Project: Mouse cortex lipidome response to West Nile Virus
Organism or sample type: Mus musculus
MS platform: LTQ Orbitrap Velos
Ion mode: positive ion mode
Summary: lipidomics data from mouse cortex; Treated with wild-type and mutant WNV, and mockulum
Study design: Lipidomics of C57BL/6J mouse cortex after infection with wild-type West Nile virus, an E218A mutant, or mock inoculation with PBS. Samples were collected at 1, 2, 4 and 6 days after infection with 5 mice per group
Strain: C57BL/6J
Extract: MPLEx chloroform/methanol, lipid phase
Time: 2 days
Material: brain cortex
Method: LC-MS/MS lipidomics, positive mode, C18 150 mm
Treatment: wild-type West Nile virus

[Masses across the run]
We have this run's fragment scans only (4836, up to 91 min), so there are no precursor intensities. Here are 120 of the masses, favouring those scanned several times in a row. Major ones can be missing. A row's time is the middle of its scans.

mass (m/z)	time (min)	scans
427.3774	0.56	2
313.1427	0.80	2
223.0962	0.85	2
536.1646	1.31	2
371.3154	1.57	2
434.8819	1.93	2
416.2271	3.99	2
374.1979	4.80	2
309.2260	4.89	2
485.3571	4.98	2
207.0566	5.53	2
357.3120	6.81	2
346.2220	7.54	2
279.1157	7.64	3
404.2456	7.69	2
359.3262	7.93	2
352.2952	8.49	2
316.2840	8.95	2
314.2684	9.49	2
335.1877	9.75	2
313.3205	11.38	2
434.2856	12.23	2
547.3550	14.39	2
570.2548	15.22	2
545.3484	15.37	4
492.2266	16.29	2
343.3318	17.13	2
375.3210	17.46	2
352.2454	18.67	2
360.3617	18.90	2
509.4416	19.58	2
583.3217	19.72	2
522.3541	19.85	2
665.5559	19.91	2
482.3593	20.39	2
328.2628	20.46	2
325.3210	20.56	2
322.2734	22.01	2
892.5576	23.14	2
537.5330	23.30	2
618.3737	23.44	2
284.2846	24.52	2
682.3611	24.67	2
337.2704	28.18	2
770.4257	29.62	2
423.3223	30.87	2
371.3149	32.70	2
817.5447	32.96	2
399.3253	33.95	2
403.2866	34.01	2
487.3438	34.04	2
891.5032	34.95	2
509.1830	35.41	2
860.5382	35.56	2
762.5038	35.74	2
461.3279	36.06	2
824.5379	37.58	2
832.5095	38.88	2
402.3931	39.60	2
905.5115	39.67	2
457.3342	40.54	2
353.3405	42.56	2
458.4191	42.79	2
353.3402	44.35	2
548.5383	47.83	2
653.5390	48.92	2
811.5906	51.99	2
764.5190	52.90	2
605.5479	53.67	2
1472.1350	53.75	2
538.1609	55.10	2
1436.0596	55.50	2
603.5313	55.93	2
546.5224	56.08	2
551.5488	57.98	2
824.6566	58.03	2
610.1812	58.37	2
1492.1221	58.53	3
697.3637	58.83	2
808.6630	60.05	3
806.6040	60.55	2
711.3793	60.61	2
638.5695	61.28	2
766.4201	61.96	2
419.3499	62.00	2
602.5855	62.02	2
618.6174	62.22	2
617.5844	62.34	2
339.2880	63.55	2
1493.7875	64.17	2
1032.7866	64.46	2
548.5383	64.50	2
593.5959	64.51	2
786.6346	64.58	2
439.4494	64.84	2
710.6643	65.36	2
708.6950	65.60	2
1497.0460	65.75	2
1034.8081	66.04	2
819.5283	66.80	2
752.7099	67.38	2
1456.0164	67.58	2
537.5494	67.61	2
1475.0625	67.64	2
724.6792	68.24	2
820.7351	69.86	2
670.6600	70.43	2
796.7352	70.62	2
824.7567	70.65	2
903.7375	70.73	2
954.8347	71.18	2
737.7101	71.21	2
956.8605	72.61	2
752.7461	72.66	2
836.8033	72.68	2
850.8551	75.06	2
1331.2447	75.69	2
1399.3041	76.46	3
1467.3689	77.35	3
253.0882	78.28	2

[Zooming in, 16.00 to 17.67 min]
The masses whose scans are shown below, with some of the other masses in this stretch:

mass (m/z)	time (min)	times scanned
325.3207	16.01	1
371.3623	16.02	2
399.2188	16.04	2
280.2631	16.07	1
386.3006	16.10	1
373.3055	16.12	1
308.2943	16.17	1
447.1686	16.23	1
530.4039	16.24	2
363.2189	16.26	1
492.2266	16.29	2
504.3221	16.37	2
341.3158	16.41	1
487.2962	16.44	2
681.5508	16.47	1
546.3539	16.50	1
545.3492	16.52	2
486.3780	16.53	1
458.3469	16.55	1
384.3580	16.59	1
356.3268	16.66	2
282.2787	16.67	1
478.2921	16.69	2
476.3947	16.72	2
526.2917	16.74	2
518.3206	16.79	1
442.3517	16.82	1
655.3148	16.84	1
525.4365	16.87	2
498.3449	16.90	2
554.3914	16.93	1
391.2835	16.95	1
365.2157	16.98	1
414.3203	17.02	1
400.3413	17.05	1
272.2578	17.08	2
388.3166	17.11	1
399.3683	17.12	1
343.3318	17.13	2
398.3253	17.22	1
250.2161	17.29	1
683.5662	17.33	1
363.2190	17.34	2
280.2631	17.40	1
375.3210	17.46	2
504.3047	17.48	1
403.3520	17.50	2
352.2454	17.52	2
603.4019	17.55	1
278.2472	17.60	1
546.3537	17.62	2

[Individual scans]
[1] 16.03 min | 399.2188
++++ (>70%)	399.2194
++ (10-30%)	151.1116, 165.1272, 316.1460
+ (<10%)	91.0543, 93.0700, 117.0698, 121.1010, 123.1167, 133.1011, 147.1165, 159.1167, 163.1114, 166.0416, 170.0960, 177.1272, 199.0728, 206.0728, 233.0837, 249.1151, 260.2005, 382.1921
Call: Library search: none. Candidate ion formulas, none certain: C24H32ClN2O+ 0.75. If right, neutral C24H31ClN2O, [M+H]+. Under C24H32ClN2O+: assigned ions: 382.1921 C24H29ClNO+, 316.1460 C19H23ClNO+, 260.2005 C17H26NO+, 249.1151 C14H18ClN2+, 233.0837 C13H14ClN2+, 206.0728 C12H13ClN+, 177.1272 C12H17O+, 170.0960 C12H12N+, 166.0416 C9H9ClN+, 165.1272 C11H17O+, 163.1114 C11H15O+, 159.1167 C12H15+, 151.1116 C10H15O+, 147.1165 C11H15+, 133.1011 C10H13+, 123.1167 C9H15+, 121.1010 C9H13+, 117.0698 C9H9+, 93.0700 C7H9+, 91.0543 C7H7+.

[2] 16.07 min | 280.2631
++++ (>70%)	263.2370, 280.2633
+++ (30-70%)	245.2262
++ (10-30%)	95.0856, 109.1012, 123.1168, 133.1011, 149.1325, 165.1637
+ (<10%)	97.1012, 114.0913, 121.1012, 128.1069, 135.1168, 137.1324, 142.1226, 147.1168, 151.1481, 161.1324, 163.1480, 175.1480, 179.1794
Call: Tentatively the lipid FA 18:2 amide (C18H33NO, [M+H]+). Confidence 0.64.
Peaks:
  280.2633 precursor
  263.2370 C18H31O+
  245.2262 C18H29+
  179.1794 C13H23+
  165.1637 C12H21+
  163.1480 C12H19+
  151.1481 C11H19+
  149.1325 C11H17+
  147.1168 C11H15+
  142.1226 C8H16NO+
  137.1324 C10H17+
  135.1168 C10H15+
  133.1011 C10H13+
  128.1069 C7H14NO+
  123.1168 C9H15+
  121.1012 C9H13+
  114.0913 C6H12NO+
  109.1012 C8H13+
  97.1012 C7H13+
  95.0856 C7H11+

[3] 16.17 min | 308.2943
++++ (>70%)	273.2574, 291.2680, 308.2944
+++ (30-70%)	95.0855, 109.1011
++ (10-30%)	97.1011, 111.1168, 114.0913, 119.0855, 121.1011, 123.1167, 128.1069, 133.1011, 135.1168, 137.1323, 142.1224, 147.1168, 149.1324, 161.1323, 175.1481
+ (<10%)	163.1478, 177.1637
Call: Probably FA 20:2 amide, C20H37NO, as [M+H]+. Confidence 0.88.
Peaks:
  308.2944 precursor
  291.2680 C20H35O+
  273.2574 C20H33+
  177.1637 C13H21+
  163.1478 C12H19+
  161.1323 C12H17+
  149.1324 C11H17+
  147.1168 C11H15+
  142.1224 C8H16NO+
  137.1323 C10H17+
  135.1168 C10H15+
  133.1011 C10H13+
  128.1069 C7H14NO+
  123.1167 C9H15+
  121.1011 C9H13+
  119.0855 C9H11+
  114.0913 C6H12NO+
  111.1168 C8H15+
  109.1011 C8H13+
  97.1011 C7H13+
  95.0855 C7H11+

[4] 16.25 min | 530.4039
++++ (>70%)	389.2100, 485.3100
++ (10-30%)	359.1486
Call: Best ion formula, uncertain: C29H56NO7+. This scan alone may not settle the call. Much of the strong signal is not assigned to this ion.

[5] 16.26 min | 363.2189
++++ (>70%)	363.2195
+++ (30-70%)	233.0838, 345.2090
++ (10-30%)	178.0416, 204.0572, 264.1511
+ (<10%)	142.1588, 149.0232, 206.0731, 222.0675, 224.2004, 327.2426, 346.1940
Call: Ion C21H32ClN2O+, likely [M+H]+ of C21H31ClN2O; structure open. Confidence 0.85.
Peaks:
  363.2195 precursor
  346.1940 C21H29ClNO+
  345.2090 C21H30ClN2+
  327.2426 C21H31N2O+
  264.1511 C16H23ClN+
  233.0838 C13H14ClN2+
  224.2004 C14H26NO+
  222.0675 C12H13ClNO+
  206.0731 C12H13ClN+
  204.0572 C12H11ClN+
  178.0416 C10H9ClN+
  142.1588 C9H20N+

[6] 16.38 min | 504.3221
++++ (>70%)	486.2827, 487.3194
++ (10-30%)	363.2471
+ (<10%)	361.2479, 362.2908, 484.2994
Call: Best ion formula, uncertain: C29H47NO4P+. This scan alone may not settle the call.

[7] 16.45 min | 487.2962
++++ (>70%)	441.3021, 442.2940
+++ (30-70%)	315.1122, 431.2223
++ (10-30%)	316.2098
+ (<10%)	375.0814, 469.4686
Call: Best ion formula, uncertain: C29H44O4P+. This scan alone may not settle the call. Much of the strong signal is not assigned to this ion.

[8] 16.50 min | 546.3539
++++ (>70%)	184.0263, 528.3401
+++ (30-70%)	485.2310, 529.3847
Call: Ion formula C28H53NO7P+; adduct and structure open. This scan alone may not settle the call. Much of the strong signal is not assigned to this ion.

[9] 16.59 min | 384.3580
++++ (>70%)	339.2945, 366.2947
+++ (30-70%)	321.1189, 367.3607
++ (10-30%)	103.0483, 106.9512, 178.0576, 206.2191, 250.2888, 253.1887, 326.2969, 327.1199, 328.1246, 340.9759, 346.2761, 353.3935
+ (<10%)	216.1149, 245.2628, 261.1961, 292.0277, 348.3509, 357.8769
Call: Best ion formula, uncertain: C22H46N3O2+. This scan alone may not settle the call. Much of the strong signal is not assigned to this ion.

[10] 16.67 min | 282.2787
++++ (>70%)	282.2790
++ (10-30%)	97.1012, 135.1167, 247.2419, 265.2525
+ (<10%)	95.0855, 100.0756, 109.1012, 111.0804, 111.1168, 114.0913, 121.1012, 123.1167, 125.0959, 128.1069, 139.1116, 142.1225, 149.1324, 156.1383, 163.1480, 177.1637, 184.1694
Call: Tentatively the lipid FA 18:1 amide (C18H35NO, [M+H]+). Confidence 0.53.
Peaks:
  282.2790 precursor
  265.2525 C18H33O+
  247.2419 C18H31+
  184.1694 C11H22NO+
  156.1383 C9H18NO+
  149.1324 C11H17+
  142.1225 C8H16NO+
  139.1116 C9H15O+
  135.1167 C10H15+
  128.1069 C7H14NO+
  125.0959 C8H13O+
  123.1167 C9H15+
  121.1012 C9H13+
  114.0913 C6H12NO+
  111.1168 C8H15+
  111.0804 C7H11O+
  109.1012 C8H13+
  100.0756 C5H10NO+
  97.1012 C7H13+
  95.0855 C7H11+

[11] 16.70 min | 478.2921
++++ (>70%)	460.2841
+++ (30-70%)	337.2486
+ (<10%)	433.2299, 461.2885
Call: Ion formula C23H45NO7P+; adduct and structure open. This scan alone may not settle the call.

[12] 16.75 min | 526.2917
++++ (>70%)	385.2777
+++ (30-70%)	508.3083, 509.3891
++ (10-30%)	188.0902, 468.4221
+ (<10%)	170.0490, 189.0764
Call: Best ion formula, uncertain: C27H45NO7P+.

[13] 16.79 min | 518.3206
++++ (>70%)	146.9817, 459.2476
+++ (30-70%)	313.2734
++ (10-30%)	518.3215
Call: Tentatively the lipid LPC 16:0 (C24H50NO7P, [M+Na]+). Confidence 0.64.
Peaks:
  518.3215 precursor
  459.2476 C21H41NaO7P+
  313.2734 C19H37O3+
  146.9817 C2H5NaO4P+

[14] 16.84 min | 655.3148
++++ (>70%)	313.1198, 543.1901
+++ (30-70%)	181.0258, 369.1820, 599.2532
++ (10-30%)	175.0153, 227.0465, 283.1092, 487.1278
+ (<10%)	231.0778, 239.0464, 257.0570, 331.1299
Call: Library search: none. Candidate ion formulas, none certain: C40H44N2NaO5+ 0.17. Mass differences fit C4H8 to 599.2532.

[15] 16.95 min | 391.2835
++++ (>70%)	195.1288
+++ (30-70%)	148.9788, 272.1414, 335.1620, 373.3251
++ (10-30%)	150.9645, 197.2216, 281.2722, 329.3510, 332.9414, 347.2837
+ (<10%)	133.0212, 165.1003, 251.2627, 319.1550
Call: Best ion formula, uncertain: C24H39O4+. This scan alone may not settle the call. Much of the strong signal is not assigned to this ion.

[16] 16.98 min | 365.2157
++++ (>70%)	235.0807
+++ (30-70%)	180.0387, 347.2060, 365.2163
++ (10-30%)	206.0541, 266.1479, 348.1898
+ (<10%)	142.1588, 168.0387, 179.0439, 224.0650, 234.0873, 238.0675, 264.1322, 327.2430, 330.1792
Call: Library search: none. No formula scored well. Mass differences fit NH3 to 348.1898, H2O to 347.2060. Low-mass fragments fit 142.1588 C9H20N+.

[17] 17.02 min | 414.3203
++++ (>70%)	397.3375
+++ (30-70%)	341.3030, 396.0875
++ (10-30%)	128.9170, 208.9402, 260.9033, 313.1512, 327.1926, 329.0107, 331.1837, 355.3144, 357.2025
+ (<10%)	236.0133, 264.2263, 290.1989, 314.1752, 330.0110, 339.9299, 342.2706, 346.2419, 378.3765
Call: Ion formula C23H44NO5+; adduct and structure open. This scan alone may not settle the call. Much of the strong signal is not assigned to this ion.

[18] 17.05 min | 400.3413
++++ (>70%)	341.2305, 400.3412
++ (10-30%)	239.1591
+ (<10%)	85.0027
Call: Ion formula C23H46NO4+; adduct and structure open. This scan alone may not settle the call. Much of the strong signal is not assigned to this ion.

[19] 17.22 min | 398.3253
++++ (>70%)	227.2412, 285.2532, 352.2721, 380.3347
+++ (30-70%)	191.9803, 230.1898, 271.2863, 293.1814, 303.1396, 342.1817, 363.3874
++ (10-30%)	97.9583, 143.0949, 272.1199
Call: Best ion formula, uncertain: C23H44NO4+. This scan alone may not settle the call.

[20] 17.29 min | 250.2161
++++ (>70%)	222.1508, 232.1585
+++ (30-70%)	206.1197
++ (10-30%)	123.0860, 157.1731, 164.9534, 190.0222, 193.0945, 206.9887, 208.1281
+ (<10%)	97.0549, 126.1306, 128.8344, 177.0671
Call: Best ion formula, uncertain: C16H28NO+. This scan alone may not settle the call.

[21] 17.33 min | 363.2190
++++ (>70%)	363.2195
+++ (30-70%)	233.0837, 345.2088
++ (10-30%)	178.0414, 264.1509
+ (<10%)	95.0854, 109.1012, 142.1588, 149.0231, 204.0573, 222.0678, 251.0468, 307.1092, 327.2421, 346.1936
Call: Ion C21H32ClN2O+, likely [M+H]+ of C21H31ClN2O; structure open. Confidence 0.84.
Peaks:
  363.2195 precursor
  346.1936 C21H29ClNO+
  345.2088 C21H30ClN2+
  327.2421 C21H31N2O+
  264.1509 C16H23ClN+
  233.0837 C13H14ClN2+
  222.0678 C12H13ClNO+
  204.0573 C12H11ClN+
  178.0414 C10H9ClN+
  142.1588 C9H20N+
  109.1012 C8H13+
  95.0854 C7H11+

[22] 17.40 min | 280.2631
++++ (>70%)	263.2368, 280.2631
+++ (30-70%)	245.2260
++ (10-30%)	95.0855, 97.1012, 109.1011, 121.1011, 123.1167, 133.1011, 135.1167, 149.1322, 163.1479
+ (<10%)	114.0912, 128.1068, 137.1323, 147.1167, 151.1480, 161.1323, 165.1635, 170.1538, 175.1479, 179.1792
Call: Probably FA 18:2 amide, C18H33NO, as [M+H]+. Confidence 0.78.
Peaks:
  280.2631 precursor
  263.2368 C18H31O+
  245.2260 C18H29+
  179.1792 C13H23+
  170.1538 C10H20NO+
  165.1635 C12H21+
  163.1479 C12H19+
  151.1480 C11H19+
  149.1322 C11H17+
  147.1167 C11H15+
  137.1323 C10H17+
  135.1167 C10H15+
  133.1011 C10H13+
  128.1068 C7H14NO+
  123.1167 C9H15+
  121.1011 C9H13+
  114.0912 C6H12NO+
  109.1011 C8H13+
  97.1012 C7H13+
  95.0855 C7H11+

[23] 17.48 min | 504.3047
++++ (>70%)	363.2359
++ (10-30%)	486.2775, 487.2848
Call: Best ion formula, uncertain: C23H48NNaO7P+. This scan alone may not settle the call.

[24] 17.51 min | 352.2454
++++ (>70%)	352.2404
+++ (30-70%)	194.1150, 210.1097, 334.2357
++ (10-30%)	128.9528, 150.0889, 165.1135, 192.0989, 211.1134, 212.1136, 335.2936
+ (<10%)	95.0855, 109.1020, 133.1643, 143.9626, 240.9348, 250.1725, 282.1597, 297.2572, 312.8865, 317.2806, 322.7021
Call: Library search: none. No formula scored well. Mass differences fit H2O to 334.2357. Low-mass fragments fit 95.0855 C7H11+.

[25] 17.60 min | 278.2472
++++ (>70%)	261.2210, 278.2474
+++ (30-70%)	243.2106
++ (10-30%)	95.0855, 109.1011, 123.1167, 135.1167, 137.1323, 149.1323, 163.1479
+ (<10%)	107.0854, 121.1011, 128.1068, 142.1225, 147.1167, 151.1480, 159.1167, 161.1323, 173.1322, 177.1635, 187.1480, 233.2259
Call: Ion formula C18H32NO+; adduct and structure open. Confidence 0.98.
Peaks:
  278.2474 precursor
  261.2210 C18H29O+
  243.2106 C18H27+
  233.2259 C17H29+
  177.1635 C13H21+
  163.1479 C12H19+
  161.1323 C12H17+
  151.1480 C11H19+
  149.1323 C11H17+
  147.1167 C11H15+
  142.1225 C8H16NO+
  137.1323 C10H17+
  135.1167 C10H15+
  128.1068 C7H14NO+
  123.1167 C9H15+
  121.1011 C9H13+
  109.1011 C8H13+
  107.0854 C8H11+
  95.0855 C7H11+

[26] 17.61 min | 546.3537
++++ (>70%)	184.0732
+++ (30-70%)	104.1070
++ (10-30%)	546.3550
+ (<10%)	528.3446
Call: Fragments are those of a lysophosphatidylcholine. Mass fits LPC 20:3, C28H52NO7P, as [M+H]+.
Peaks:
  546.3550 precursor
  528.3446 C28H51NO6P+
  184.0732 C5H15NO4P+
  104.1070 C5H14NO+

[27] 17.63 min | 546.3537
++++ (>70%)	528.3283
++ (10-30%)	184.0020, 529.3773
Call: Ion formula C28H53NO7P+; adduct and structure open. This scan alone may not settle the call. Much of the strong signal is not assigned to this ion.

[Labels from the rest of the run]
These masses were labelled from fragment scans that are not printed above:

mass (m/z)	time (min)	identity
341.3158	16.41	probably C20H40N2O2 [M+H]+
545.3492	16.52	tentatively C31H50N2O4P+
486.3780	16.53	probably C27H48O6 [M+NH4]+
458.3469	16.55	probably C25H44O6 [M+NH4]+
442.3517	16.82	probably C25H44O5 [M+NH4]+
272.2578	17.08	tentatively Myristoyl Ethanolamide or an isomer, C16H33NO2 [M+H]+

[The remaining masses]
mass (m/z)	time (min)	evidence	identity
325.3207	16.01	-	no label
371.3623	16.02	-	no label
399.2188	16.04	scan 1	no label
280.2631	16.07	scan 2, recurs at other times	tentatively FA 18:2 amide, C18H33NO [M+H]+ (perhaps background, or a peak's tail)
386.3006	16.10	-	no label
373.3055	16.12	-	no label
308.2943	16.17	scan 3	likely FA 20:2 amide, C20H37NO [M+H]+
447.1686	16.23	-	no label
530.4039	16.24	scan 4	tentatively C29H56NO7+ (the spectrum may be mixed)
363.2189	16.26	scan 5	probably C21H31ClN2O [M+H]+
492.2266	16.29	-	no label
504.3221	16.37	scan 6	tentatively C29H47NO4P+
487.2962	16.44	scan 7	tentatively C29H44O4P+ (the spectrum may be mixed)
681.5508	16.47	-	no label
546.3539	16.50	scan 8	probably C28H53NO7P+ (the spectrum may be mixed)
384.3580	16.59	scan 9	tentatively C22H46N3O2+ (the spectrum may be mixed)
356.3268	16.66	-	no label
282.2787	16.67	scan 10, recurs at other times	tentatively FA 18:1 amide, C18H35NO [M+H]+, usually a lab contaminant (perhaps background, or a peak's tail)
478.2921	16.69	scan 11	probably C23H45NO7P+
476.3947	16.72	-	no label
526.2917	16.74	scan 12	tentatively C27H45NO7P+
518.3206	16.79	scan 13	tentatively LPC 16:0, C24H50NO7P [M+Na]+
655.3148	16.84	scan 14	no label
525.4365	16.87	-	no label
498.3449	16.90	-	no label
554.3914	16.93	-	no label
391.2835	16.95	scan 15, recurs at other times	tentatively C24H39O4+ (the spectrum may be mixed) (perhaps background, or a peak's tail)
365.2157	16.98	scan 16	no label
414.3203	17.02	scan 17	probably C23H44NO5+ (the spectrum may be mixed)
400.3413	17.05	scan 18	probably C23H46NO4+ (the spectrum may be mixed)
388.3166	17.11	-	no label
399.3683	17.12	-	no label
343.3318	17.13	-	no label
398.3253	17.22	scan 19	tentatively C23H44NO4+
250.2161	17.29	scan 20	tentatively C16H28NO+
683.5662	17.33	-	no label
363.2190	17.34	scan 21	probably C21H31ClN2O [M+H]+
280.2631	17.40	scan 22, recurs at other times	likely FA 18:2 amide, C18H33NO [M+H]+ (perhaps background, or a peak's tail)
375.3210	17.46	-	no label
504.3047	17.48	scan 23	tentatively C23H48NNaO7P+
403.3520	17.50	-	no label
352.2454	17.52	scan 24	no label
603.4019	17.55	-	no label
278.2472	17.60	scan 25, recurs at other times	C18H32NO+ (perhaps background, or a peak's tail)
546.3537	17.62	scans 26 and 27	LPC 20:3, C28H52NO7P [M+H]+